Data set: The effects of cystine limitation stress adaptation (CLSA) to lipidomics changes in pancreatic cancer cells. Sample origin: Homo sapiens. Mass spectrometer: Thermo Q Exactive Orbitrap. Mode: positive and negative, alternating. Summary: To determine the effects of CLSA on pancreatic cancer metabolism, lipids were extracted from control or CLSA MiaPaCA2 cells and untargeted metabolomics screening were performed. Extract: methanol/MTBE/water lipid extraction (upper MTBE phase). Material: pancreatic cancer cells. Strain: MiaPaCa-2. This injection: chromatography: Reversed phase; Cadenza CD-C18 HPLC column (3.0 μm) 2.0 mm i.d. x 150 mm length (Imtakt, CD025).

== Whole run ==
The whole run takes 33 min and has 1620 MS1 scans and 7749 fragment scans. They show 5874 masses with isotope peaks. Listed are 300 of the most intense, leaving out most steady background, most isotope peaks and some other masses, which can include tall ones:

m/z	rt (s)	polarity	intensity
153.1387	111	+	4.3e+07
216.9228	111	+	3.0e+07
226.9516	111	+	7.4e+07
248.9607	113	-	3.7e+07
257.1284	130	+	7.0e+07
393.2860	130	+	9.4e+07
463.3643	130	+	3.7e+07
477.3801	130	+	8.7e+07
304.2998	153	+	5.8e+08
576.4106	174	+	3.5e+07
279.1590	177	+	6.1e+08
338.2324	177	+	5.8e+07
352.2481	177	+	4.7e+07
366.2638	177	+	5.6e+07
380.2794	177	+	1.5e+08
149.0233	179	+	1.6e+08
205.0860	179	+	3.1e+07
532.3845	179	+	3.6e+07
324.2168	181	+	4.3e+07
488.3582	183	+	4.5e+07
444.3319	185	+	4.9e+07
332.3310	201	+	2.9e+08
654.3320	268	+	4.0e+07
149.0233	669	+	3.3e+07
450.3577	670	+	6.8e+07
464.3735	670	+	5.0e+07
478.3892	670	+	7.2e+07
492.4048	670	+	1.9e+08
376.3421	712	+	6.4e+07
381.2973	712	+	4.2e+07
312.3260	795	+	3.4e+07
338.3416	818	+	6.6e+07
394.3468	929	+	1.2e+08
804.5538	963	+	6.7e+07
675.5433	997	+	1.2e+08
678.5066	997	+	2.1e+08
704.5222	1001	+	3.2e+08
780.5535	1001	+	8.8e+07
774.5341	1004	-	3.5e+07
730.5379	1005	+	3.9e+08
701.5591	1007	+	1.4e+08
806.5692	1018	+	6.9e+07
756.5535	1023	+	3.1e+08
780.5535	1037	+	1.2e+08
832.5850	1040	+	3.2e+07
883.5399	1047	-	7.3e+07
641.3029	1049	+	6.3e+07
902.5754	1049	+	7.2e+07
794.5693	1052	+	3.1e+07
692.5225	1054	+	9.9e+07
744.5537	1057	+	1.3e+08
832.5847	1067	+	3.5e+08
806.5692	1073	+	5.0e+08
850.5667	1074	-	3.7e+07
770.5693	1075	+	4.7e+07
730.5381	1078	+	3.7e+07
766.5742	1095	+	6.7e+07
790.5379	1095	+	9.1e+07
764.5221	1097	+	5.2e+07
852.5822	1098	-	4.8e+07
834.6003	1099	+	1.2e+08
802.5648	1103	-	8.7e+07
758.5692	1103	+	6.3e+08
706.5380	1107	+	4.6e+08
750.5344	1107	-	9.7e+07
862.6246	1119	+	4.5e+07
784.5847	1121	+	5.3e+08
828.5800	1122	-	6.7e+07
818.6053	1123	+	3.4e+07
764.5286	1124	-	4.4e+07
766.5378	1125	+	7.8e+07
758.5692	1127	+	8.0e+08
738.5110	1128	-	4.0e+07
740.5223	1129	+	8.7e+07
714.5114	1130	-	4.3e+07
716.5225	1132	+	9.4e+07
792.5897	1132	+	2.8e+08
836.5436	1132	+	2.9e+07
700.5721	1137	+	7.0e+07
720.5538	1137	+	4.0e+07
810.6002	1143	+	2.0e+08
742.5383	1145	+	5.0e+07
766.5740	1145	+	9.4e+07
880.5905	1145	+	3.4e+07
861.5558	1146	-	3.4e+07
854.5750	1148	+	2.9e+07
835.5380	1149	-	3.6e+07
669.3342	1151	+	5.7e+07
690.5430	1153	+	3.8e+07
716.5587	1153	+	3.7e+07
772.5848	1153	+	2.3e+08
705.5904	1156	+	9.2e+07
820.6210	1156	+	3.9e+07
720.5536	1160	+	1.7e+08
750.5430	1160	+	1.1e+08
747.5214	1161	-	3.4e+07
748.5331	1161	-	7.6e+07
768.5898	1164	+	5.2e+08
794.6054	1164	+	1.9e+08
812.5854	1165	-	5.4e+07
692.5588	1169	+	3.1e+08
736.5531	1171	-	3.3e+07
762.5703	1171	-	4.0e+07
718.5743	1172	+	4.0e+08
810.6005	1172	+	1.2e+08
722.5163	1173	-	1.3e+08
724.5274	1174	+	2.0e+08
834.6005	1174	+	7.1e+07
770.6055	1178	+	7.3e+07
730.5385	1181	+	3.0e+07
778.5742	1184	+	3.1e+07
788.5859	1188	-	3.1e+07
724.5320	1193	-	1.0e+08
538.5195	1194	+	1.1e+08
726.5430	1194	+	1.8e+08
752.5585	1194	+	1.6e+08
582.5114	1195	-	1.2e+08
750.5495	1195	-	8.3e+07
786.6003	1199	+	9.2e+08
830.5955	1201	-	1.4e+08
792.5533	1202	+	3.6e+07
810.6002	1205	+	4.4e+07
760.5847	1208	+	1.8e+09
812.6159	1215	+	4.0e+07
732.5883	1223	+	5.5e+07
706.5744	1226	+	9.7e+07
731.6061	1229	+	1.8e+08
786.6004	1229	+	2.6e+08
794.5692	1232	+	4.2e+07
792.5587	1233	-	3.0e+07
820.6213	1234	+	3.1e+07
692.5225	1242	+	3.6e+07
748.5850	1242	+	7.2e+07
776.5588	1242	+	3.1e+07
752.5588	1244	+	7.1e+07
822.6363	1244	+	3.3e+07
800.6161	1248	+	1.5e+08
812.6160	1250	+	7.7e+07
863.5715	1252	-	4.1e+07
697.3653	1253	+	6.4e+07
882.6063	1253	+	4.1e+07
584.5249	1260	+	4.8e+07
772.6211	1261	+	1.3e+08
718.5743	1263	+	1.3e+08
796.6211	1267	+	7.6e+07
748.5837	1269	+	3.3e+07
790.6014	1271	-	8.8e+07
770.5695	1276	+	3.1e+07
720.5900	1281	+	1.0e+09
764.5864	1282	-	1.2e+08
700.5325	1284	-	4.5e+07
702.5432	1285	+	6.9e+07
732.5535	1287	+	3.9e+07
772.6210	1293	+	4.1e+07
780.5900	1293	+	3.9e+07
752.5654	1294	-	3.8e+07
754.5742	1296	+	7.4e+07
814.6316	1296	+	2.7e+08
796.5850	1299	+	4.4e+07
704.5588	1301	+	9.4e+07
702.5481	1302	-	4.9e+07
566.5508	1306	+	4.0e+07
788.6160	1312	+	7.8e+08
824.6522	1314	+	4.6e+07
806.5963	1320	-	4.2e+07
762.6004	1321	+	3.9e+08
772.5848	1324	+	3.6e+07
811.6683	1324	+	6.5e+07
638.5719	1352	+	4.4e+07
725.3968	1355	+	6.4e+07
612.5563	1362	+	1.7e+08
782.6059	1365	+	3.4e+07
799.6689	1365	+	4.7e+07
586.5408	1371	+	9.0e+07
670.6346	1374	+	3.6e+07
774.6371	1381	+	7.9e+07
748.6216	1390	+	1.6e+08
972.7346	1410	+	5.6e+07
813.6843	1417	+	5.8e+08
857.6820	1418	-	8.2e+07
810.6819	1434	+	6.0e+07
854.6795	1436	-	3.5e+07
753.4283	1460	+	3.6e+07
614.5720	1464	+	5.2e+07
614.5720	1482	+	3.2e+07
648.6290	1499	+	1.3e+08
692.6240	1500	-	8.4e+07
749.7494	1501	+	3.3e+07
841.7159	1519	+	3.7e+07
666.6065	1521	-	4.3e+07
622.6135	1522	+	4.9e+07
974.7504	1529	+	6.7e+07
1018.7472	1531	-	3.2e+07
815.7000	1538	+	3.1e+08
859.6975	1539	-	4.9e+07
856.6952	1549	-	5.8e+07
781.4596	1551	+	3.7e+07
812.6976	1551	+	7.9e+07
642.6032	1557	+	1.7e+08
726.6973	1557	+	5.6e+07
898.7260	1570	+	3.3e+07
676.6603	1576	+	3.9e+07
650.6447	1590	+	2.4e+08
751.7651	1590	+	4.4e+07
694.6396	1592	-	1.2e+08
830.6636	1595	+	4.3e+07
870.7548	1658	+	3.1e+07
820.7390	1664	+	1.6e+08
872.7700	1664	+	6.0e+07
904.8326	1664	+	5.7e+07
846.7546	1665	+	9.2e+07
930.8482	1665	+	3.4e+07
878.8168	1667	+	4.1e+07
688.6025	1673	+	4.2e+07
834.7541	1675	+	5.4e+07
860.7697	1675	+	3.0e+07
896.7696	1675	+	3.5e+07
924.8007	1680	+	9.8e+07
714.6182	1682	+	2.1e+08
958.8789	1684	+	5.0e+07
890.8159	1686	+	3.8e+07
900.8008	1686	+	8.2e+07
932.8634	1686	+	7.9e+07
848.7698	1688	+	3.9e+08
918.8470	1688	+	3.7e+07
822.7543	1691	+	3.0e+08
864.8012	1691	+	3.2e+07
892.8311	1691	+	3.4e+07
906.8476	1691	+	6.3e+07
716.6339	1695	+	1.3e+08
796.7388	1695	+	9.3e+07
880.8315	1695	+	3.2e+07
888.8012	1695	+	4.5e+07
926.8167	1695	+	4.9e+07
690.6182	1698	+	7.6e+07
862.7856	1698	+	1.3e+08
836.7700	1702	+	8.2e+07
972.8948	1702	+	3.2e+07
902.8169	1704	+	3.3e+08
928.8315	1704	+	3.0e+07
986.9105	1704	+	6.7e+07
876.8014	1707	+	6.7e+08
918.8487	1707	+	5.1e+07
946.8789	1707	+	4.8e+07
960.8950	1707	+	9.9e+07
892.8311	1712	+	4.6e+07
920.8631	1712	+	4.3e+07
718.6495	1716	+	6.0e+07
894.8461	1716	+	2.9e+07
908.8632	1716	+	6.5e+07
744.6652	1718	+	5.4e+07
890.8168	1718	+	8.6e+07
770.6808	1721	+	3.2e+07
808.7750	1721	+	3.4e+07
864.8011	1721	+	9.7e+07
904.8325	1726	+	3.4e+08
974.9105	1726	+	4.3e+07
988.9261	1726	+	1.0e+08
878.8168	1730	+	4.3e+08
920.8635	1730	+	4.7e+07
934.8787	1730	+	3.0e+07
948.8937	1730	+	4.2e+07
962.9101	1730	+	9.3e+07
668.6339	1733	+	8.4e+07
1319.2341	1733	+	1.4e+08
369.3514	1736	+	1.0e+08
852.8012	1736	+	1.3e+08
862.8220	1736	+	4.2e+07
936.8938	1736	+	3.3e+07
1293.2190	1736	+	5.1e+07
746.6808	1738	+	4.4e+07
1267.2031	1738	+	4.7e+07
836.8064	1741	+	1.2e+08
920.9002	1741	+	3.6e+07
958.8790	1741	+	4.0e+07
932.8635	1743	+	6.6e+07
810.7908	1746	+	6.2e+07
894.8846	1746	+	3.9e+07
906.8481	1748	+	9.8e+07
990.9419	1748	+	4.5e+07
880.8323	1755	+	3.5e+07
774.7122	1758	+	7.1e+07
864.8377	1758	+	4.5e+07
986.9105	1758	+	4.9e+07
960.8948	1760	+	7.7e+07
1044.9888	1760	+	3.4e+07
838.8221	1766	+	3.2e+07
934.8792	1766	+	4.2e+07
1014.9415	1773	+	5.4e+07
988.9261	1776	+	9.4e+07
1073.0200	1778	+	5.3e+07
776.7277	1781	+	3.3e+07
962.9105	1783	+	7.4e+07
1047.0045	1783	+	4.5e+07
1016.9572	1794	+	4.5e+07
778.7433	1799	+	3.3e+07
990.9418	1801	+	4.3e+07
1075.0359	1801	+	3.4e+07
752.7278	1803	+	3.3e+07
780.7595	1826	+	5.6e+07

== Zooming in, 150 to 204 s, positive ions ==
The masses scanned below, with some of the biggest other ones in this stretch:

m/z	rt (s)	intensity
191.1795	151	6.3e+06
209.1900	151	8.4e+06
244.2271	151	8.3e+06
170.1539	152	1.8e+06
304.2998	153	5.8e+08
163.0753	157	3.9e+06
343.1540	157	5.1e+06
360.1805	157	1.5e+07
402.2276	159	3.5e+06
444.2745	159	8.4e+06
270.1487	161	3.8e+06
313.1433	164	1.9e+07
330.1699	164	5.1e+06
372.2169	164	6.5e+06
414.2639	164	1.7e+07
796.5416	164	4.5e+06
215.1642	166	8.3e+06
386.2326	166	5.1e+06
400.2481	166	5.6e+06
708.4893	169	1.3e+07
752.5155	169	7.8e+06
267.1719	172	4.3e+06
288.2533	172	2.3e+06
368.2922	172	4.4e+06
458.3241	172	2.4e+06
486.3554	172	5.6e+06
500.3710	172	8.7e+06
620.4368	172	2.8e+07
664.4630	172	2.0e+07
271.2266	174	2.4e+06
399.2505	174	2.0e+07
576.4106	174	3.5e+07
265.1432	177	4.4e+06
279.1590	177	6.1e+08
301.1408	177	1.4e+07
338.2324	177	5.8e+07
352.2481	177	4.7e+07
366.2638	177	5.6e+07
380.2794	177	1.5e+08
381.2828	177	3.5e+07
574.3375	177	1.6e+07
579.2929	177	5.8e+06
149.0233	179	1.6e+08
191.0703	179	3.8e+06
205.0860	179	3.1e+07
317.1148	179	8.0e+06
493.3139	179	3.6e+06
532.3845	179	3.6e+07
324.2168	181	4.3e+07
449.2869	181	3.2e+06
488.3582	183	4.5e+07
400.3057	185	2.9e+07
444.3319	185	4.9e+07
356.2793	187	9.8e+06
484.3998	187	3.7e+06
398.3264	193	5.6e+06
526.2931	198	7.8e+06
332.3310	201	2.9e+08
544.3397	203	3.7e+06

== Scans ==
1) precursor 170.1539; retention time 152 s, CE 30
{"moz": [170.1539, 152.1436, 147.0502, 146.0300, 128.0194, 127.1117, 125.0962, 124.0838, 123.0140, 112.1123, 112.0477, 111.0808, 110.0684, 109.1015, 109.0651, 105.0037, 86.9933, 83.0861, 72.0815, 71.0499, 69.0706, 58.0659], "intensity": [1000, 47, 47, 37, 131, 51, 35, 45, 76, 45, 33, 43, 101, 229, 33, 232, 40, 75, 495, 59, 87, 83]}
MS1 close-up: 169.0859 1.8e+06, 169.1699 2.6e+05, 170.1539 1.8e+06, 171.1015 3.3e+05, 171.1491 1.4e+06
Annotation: Ion C10H20NO+, likely [M+H]+ of C10H19NO; structure open. (p = 0.72).
Fragment ions: 170.1539 C10H20NO+ precursor | 152.1436 C10H18N+ | 127.1117 C8H15O+ | 125.0962 C8H13O+ | 112.1123 C7H14N+ | 111.0808 C7H11O+ | 109.1015 C8H13+ | 83.0861 C6H11+ | 72.0815 C4H10N+ | 71.0499 C4H7O+ | 69.0706 C5H9+ | 58.0659 C3H8N+

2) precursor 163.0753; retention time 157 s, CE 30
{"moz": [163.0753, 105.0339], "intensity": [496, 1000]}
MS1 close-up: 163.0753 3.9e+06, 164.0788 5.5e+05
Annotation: Ion formula C10H11O2+; adduct and structure open. Possibly formed in the source. (p = 1.00).
Fragment ions: 163.0753 C10H11O2+ precursor | 105.0339 C7H5O+

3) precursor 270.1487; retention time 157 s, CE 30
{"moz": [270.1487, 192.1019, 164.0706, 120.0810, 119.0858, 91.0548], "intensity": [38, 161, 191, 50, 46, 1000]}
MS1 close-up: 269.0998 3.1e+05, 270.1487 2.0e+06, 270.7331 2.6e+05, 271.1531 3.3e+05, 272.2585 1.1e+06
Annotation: Ion C17H20NO2+, likely [M+H]+ of C17H19NO2; structure open. (p = 0.89).
Fragment ions: 270.1487 C17H20NO2+ precursor | 192.1019 C11H14NO2+ | 164.0706 C9H10NO2+ | 120.0810 C8H10N+ | 119.0858 C9H11+ | 91.0548 C7H7+

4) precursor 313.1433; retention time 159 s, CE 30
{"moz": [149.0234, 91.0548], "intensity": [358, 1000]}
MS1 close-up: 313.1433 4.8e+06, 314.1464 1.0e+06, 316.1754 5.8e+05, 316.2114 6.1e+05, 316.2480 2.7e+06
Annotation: Likely Benzyl butyl phthalate, CCCCOC(=O)c1ccccc1C(=O)OCc1ccccc1 or a close isomer (C19H20O4, [M+H]+). (p = 0.82). Likely class: Benzene and substituted derivatives.
Fragment ions: 149.0234 C8H5O3+ | 91.0548 C7H7+

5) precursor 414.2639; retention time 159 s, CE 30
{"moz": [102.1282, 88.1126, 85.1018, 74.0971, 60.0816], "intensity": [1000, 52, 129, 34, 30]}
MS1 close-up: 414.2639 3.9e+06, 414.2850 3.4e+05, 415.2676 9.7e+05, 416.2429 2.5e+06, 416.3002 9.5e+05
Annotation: The ion is best explained as C25H36NO4+.
Fragment ions: 102.1282 C6H16N+ | 88.1126 C5H14N+ | 85.1018 C6H13+

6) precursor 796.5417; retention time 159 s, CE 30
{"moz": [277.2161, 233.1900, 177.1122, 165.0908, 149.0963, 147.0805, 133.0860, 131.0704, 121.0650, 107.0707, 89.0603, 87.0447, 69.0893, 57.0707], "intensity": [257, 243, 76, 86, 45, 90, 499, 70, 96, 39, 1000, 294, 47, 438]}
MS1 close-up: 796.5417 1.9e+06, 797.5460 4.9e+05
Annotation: Ion C40H78NO14+, likely [M+NH4]+ of C40H74O14; structure open. (p = 0.98).
Fragment ions: 277.2161 C18H29O2+ | 233.1900 C16H25O+ | 177.1122 C8H17O4+ | 165.0908 C10H13O2+ | 149.0963 C10H13O+ | 147.0805 C10H11O+ | 133.0860 C6H13O3+ | 131.0704 C6H11O3+ | 121.0650 C8H9O+ | 89.0603 C4H9O2+ | 87.0447 C4H7O2+ | 57.0707 C4H9+
Possible structures for C40H74O14 [M+NH4]+ (probability): Triton X-100.13, CC(C)(C)CC(C)(C)c1ccc(OCCOCCOCCOCCOCCOCCOCCOCCOCCOCCOCCOCCOCCO)cc1, p=48% | CCCCCCCCc1ccc(OCCOCCOCCOCCOCCOCCOCCOCCOCCOCCOCCOCCOCCO)cc1, p=15% | not listed, p=37%

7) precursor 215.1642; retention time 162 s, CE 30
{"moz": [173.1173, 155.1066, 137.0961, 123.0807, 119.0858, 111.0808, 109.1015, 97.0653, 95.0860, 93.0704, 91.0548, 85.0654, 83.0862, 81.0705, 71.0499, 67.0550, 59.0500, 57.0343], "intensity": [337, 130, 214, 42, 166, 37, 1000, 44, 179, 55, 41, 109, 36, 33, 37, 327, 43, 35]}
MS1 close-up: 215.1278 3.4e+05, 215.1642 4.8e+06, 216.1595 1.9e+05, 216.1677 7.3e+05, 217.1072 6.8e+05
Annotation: Ion C12H23O3+, likely [M+H]+ of C12H22O3; structure open. (p = 0.92).
Fragment ions: 173.1173 C9H17O3+ | 155.1066 C9H15O2+ | 137.0961 C9H13O+ | 119.0858 C9H11+ | 109.1015 C8H13+ | 97.0653 C6H9O+ | 95.0860 C7H11+ | 93.0704 C7H9+ | 91.0548 C7H7+ | 85.0654 C5H9O+ | 67.0550 C5H7+ | 59.0500 C3H7O+
Possible structures for C12H22O3 [M+H]+ (probability): propyl 9-oxononanoate, CCCOC(=O)CCCCCCCC=O, p=8% | propyl 8-oxononanoate, CCCOC(=O)CCCCCCC(C)=O, p=5% | not listed, p=87%

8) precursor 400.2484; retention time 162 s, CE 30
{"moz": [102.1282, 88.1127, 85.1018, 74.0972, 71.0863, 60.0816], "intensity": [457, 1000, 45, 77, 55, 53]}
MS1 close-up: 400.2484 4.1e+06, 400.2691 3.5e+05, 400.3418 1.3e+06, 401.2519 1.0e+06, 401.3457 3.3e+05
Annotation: The ion is best explained as C24H34NO4+.
Fragment ions: 102.1282 C6H16N+ | 88.1127 C5H14N+ | 85.1018 C6H13+ | 74.0972 C4H12N+ | 71.0863 C5H11+ | 60.0816 C3H10N+

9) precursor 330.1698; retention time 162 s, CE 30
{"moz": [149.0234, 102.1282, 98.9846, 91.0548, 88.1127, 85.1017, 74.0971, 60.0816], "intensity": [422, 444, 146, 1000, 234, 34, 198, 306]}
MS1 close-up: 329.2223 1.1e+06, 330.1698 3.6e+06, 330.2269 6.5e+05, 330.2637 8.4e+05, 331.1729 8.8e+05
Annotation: Elutes with scan 4, and together they fit one molecule, C19H20O4, as [M+H]+ there and [M+NH4]+ here. That would make the ion C19H24NO4+.
Fragment ions: 149.0234 C8H5O3+ | 91.0548 C7H7+

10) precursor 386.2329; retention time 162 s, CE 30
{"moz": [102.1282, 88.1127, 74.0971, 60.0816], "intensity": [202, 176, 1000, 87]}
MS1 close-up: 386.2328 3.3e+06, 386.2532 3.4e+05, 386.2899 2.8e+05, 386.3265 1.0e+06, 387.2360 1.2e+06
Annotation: Ranked ion formulas (unconfirmed): C23H32NO4+ 0.84. Under C23H32NO4+: assigned ions: 102.1282 C6H16N+, 88.1127 C5H14N+, 74.0971 C4H12N+, 60.0816 C3H10N+.

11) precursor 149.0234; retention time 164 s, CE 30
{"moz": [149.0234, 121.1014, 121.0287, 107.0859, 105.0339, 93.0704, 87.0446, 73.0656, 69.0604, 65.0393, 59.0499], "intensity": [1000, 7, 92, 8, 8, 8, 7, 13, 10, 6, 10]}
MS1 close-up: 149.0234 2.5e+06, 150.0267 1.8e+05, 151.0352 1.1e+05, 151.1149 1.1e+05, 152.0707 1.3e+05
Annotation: Ion formula C8H5O3+; adduct and structure open. (p = 0.99).
Fragment ions: 149.0234 C8H5O3+ precursor | 121.0287 C7H5O2+ | 105.0339 C7H5O+ | 65.0393 C5H5+

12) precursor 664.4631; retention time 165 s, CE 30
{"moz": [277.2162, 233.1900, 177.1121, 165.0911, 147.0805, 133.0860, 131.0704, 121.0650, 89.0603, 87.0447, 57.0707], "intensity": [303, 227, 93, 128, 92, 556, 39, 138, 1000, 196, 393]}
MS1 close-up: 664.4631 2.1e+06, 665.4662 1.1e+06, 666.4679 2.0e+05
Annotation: Ion C34H66NO11+, likely [M+NH4]+ of C34H62O11; structure open. (p = 0.99).
Fragment ions: 277.2162 C18H29O2+ | 233.1900 C16H25O+ | 177.1121 C8H17O4+ | 165.0911 C10H13O2+ | 147.0805 C10H11O+ | 133.0860 C6H13O3+ | 121.0650 C8H9O+ | 89.0603 C4H9O2+ | 87.0447 C4H7O2+ | 57.0707 C4H9+
Possible structures for C34H62O11 [M+NH4]+ (probability): Oxtoxynol-10, CC(C)(C)CC(C)(C)c1ccc(OCCOCCOCCOCCOCCOCCOCCOCCOCCOCCO)cc1, p=48% | CCCCCCCCc1ccc(OCCOCCOCCOCCOCCOCCOCCOCCOCCOCCO)cc1, p=10% | not listed, p=42%

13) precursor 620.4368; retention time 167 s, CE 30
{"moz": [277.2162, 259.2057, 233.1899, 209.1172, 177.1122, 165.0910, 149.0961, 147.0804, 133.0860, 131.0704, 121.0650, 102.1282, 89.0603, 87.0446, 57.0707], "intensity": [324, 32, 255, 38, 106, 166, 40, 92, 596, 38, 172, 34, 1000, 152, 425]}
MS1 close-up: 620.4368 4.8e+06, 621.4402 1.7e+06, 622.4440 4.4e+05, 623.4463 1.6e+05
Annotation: Ion C32H62NO10+, likely [M+NH4]+ of C32H58O10; structure open. (p = 0.99).
Fragment ions: 277.2162 C18H29O2+ | 233.1899 C16H25O+ | 177.1122 C8H17O4+ | 165.0910 C10H13O2+ | 147.0804 C10H11O+ | 133.0860 C6H13O3+ | 121.0650 C8H9O+ | 89.0603 C4H9O2+ | 87.0446 C4H7O2+ | 57.0707 C4H9+
Possible structures for C32H58O10 [M+NH4]+ (probability): Igepal CA, CC(C)(C)CC(C)(C)c1ccc(OCCOCCOCCOCCOCCOCCOCCOCCOCCO)cc1, p=48% | CCCCCCCCc1ccc(OCCOCCOCCOCCOCCOCCOCCOCCOCCO)cc1, p=10% | not listed, p=42%

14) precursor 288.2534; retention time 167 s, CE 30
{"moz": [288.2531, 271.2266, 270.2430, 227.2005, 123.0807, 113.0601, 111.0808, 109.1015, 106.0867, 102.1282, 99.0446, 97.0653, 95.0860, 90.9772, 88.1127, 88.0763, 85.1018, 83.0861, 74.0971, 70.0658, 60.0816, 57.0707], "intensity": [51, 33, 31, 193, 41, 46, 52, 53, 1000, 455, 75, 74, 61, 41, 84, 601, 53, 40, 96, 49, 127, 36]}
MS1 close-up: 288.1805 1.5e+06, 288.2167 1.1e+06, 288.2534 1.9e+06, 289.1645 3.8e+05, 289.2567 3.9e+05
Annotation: Ion formula C16H34NO3+; adduct and structure open. (p = 1.00).
Fragment ions: 288.2531 C16H34NO3+ precursor | 227.2005 C14H27O2+ | 123.0807 C8H11O+ | 113.0601 C6H9O2+ | 111.0808 C7H11O+ | 109.1015 C8H13+ | 99.0446 C5H7O2+ | 97.0653 C6H9O+ | 95.0860 C7H11+ | 85.1018 C6H13+ | 83.0861 C6H11+

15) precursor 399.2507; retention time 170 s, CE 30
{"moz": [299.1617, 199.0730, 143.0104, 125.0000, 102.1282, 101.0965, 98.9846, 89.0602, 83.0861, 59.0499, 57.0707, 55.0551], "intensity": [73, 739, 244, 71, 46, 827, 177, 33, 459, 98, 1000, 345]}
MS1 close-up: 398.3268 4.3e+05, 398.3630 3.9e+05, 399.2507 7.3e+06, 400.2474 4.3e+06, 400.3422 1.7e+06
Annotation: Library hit: Tri(butoxyethyl)phosphate; C18H39O7P; [M+H]+; CCCCOCCOP(=O)(OCCOCCCC)OCCOCCCC.
Fragment ions: 299.1617 C12H28O6P+ | 199.0730 C6H16O5P+ | 143.0104 C2H8O5P+ | 125.0000 C2H6O4P+ | 101.0965 C6H13O+ | 98.9846 H4O4P+ | 89.0602 C4H9O2+ | 83.0861 C6H11+ | 59.0499 C3H7O+ | 57.0707 C4H9+ | 55.0551 C4H7+

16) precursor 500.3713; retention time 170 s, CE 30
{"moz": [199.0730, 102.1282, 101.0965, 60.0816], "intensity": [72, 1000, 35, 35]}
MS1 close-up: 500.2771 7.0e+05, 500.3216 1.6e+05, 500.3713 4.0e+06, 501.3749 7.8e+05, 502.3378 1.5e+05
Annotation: Small ions: 102.1282 C6H16N+. Ranked ion formulas (unconfirmed): C24H55NO7P+ 0.08.

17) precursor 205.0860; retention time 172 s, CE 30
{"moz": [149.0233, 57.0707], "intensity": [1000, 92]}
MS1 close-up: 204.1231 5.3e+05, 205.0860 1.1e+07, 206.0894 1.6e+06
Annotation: Ion formula C12H13O3+; adduct and structure open. (p = 1.00).
Fragment ions: 149.0233 C8H5O3+ | 57.0707 C4H9+

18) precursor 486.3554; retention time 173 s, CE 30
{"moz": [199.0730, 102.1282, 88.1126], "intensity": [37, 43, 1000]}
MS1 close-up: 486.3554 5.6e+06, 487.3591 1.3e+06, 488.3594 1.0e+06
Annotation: Small ions: 88.1126 C5H14N+. Ranked ion formulas (unconfirmed): C23H53NO7P+ 0.19.

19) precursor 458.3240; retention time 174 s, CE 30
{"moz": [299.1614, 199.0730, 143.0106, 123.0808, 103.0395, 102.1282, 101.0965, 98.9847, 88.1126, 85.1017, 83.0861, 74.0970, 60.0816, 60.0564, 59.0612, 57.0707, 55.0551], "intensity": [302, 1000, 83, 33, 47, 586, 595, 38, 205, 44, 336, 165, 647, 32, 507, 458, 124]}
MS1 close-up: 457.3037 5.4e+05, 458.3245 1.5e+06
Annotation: Small ions: 102.1282 C6H16N+, 101.0965 C6H13O+, 88.1126 C5H14N+, 83.0861 C6H11+, 74.0970 C4H12N+.

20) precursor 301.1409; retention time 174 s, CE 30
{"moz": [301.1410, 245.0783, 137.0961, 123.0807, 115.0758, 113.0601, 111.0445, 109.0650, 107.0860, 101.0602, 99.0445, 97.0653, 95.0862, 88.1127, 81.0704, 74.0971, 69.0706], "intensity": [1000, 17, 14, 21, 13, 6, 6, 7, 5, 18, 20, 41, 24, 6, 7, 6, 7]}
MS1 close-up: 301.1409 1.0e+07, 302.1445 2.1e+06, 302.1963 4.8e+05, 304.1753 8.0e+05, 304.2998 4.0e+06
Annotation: Ion C16H22NaO4+, likely [M+Na]+ of C16H22O4; structure open. (p = 0.95).
Fragment ions: 301.1410 C16H22NaO4+ precursor | 245.0783 C12H14NaO4+ | 137.0961 C9H13O+ | 123.0807 C8H11O+ | 115.0758 C6H11O2+ | 113.0601 C6H9O2+ | 111.0445 C6H7O2+ | 109.0650 C7H9O+ | 107.0860 C8H11+ | 101.0602 C5H9O2+ | 99.0445 C5H7O2+ | 97.0653 C6H9O+ | 95.0862 C7H11+ | 81.0704 C6H9+ | 69.0706 C5H9+

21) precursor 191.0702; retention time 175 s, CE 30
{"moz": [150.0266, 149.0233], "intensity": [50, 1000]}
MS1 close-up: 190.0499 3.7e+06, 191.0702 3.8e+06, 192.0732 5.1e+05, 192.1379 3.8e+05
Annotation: Ion formula C11H11O3+; adduct and structure open. (p = 0.99).
Fragment ions: 149.0233 C8H5O3+
Possible structures for C11H12O4 [M+H-H2O]+ (probability): 2-propoxycarbonylbenzoic acid, CCCOC(=O)c1ccccc1C(=O)O, p=40% | not listed, p=60%

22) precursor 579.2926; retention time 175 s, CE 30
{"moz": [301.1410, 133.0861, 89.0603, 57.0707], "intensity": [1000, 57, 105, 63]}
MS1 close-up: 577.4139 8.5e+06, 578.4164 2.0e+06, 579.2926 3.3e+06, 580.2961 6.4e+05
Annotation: Comes out with scan 20, and the two masses fit one molecule, C16H22O4, as [M+Na]+ there and [2M+Na]+ here. That would make the ion C32H44NaO8+.
Fragment ions: 301.1410 C16H22NaO4+ | 57.0707 C4H9+

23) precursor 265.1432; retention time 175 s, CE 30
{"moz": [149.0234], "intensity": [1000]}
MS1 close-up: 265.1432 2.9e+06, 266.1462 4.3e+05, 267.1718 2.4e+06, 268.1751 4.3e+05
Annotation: Ion C15H21O4+, likely [M+H]+ of C15H20O4; structure open. (p = 0.71).
Fragment ions: 149.0234 C8H5O3+
Possible structures for C15H20O4 [M+H]+ (probability): 2-heptoxycarbonylbenzoic acid, CCCCCCCOC(=O)c1ccccc1C(=O)O, p=20% | not listed, p=80%

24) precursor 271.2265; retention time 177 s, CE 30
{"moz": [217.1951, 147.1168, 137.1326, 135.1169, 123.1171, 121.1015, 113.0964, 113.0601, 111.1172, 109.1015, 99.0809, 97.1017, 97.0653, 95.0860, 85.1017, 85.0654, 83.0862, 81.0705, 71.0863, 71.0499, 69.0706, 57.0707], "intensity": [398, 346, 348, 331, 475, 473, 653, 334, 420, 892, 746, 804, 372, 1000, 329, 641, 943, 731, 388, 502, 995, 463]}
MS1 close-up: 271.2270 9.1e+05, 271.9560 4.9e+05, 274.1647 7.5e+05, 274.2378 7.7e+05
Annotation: Level 3: related to FA 14:1, with +C2H4O (+44.0262 Da). So [M+H]+ of C16H30O3. The scaffold is a hypothesis.
Fragment ions: 137.1326 C10H17+ | 135.1169 C10H15+ | 123.1171 C9H15+ | 121.1015 C9H13+ | 113.0964 C7H13O+ | 111.1172 C8H15+ | 109.1015 C8H13+ | 99.0809 C6H11O+ | 97.1017 C7H13+ | 97.0653 C6H9O+ | 95.0860 C7H11+ | 85.1017 C6H13+ | 85.0654 C5H9O+ | 83.0862 C6H11+ | 81.0705 C6H9+ | 71.0863 C5H11+ | 71.0499 C4H7O+ | 69.0706 C5H9+ | 57.0707 C4H9+

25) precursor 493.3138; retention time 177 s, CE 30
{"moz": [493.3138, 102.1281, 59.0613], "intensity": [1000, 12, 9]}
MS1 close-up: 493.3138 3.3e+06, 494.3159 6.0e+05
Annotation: Ion formula C26H46NaO7+; adduct and structure open. Another ion of the same compound would help confirm this.

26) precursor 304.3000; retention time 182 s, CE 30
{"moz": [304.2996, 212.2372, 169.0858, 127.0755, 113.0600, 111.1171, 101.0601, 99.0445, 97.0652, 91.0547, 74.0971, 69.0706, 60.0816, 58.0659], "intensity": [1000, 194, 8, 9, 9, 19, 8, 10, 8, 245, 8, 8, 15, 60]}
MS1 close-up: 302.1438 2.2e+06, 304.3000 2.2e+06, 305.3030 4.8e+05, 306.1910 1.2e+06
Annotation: [M]+ of C21H38N: Benzododecinium, CCCCCCCCCCCC[N+](C)(C)Cc1ccccc1, or an isomer much like it. (p = 0.93).
Fragment ions: 304.2996 C21H38N+ precursor | 212.2372 C14H30N+ | 111.1171 C8H15+ | 91.0547 C7H7+ | 60.0816 C3H10N+ | 58.0659 C3H8N+
Possible structures for C21H38N [M]+ (probability): Benzododecinium, CCCCCCCCCCCC[N+](C)(C)Cc1ccccc1, p=47% | not listed, p=53%

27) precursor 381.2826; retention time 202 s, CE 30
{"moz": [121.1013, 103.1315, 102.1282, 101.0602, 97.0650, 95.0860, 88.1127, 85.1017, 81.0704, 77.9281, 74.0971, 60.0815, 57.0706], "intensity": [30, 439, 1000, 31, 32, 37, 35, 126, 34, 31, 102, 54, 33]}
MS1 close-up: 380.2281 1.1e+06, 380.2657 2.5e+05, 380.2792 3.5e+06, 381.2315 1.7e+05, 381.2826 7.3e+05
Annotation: Ion formula C22H38NO4+; adduct and structure open. What was isolated is the M+1 isotope of that ion. (p = 0.92)

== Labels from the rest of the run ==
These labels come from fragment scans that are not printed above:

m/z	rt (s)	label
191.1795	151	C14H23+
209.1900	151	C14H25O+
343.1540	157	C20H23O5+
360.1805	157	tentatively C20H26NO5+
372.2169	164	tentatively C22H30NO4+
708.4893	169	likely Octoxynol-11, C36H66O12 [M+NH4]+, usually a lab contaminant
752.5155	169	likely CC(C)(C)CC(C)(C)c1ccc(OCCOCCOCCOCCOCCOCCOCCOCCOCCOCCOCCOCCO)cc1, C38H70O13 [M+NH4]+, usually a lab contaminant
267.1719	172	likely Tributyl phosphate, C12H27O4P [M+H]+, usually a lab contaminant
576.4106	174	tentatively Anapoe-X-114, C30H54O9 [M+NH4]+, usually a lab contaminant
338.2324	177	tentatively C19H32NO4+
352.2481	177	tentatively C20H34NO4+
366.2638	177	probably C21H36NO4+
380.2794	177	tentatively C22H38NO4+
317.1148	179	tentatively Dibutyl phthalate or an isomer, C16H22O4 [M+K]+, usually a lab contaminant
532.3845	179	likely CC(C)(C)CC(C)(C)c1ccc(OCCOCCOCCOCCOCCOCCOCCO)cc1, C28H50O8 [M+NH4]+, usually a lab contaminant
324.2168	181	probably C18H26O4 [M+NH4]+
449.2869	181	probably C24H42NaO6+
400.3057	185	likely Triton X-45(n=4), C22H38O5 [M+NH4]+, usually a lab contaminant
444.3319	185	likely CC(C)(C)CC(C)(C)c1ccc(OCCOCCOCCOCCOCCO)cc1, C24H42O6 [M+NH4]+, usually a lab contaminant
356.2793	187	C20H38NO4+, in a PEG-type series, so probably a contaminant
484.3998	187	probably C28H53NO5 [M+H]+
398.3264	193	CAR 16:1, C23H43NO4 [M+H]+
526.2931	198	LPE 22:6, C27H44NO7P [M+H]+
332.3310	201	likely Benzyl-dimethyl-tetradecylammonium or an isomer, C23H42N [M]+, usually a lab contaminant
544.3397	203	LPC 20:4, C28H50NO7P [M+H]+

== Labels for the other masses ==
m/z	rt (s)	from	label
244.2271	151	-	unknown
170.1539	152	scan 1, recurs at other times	probably C10H19NO [M+H]+ (perhaps background, or a peak's tail)
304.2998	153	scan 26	Benzododecinium or an isomer, C21H38N [M]+, usually a lab contaminant
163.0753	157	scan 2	C10H11O2+
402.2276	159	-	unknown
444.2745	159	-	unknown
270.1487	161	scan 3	probably C17H19NO2 [M+H]+
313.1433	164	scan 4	likely Benzyl butyl phthalate or an isomer, C19H20O4 [M+H]+, usually a lab contaminant
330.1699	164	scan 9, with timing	probably [M+NH4]+ of the molecule that gives 313.1433 (likely Benzyl butyl phthalate or an isomer), usually a lab contaminant
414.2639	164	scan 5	C25H36NO4+
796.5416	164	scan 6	probably C40H74O14 [M+NH4]+, in a PEG-type series, so probably a contaminant
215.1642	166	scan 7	probably C12H22O3 [M+H]+
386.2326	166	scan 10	unknown
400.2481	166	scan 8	C24H34NO4+
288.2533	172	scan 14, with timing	probably [M+NH4]+ of the molecule that gives 271.2266 (C16H30O3)
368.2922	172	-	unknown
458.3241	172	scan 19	unknown
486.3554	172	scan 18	unknown
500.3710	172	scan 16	unknown
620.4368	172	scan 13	probably C32H58O10 [M+NH4]+, in a PEG-type series, so probably a contaminant
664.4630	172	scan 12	probably C34H62O11 [M+NH4]+, in a PEG-type series, so probably a contaminant
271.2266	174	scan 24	probably C16H30O3 [M+H]+
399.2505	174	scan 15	putatively Tri(butoxyethyl)phosphate, C18H39O7P [M+H]+, usually a lab contaminant
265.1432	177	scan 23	probably C15H20O4 [M+H]+
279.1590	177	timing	probably [M+H]+ of the molecule that gives 317.1148 (tentatively Dibutyl phthalate or an isomer), usually a lab contaminant
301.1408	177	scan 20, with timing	probably [M+Na]+ of the molecule that gives 317.1148 (tentatively Dibutyl phthalate or an isomer), usually a lab contaminant
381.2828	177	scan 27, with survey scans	probably an isotope peak of 380.2794
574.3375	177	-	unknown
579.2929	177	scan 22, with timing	probably [2M+Na]+ of the molecule that gives 317.1148 (tentatively Dibutyl phthalate or an isomer), usually a lab contaminant
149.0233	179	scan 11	C8H5O3+
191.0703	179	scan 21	C11H11O3+
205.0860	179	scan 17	C12H13O3+
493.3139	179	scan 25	probably C26H46NaO7+
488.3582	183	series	likely a PEG-type polymer or detergent, one of a series 44.026 Da apart in neutral mass

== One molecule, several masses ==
- At 164 s, 2 masses probably come from one molecule, likely Benzyl butyl phthalate or an isomer (C19H20O4), usually a lab contaminant: 313.1433 [M+H]+ and 330.1699 [M+NH4]+.
- At 174 s, 2 masses probably come from one molecule, C16H30O3: 271.2266 [M+H]+ and 288.2533 [M+NH4]+.
- At 179 s, 4 masses probably come from one molecule, tentatively Dibutyl phthalate or an isomer (C16H22O4), usually a lab contaminant: 317.1148 [M+K]+, 279.1590 [M+H]+, 301.1408 [M+Na]+ and 579.2929 [2M+Na]+.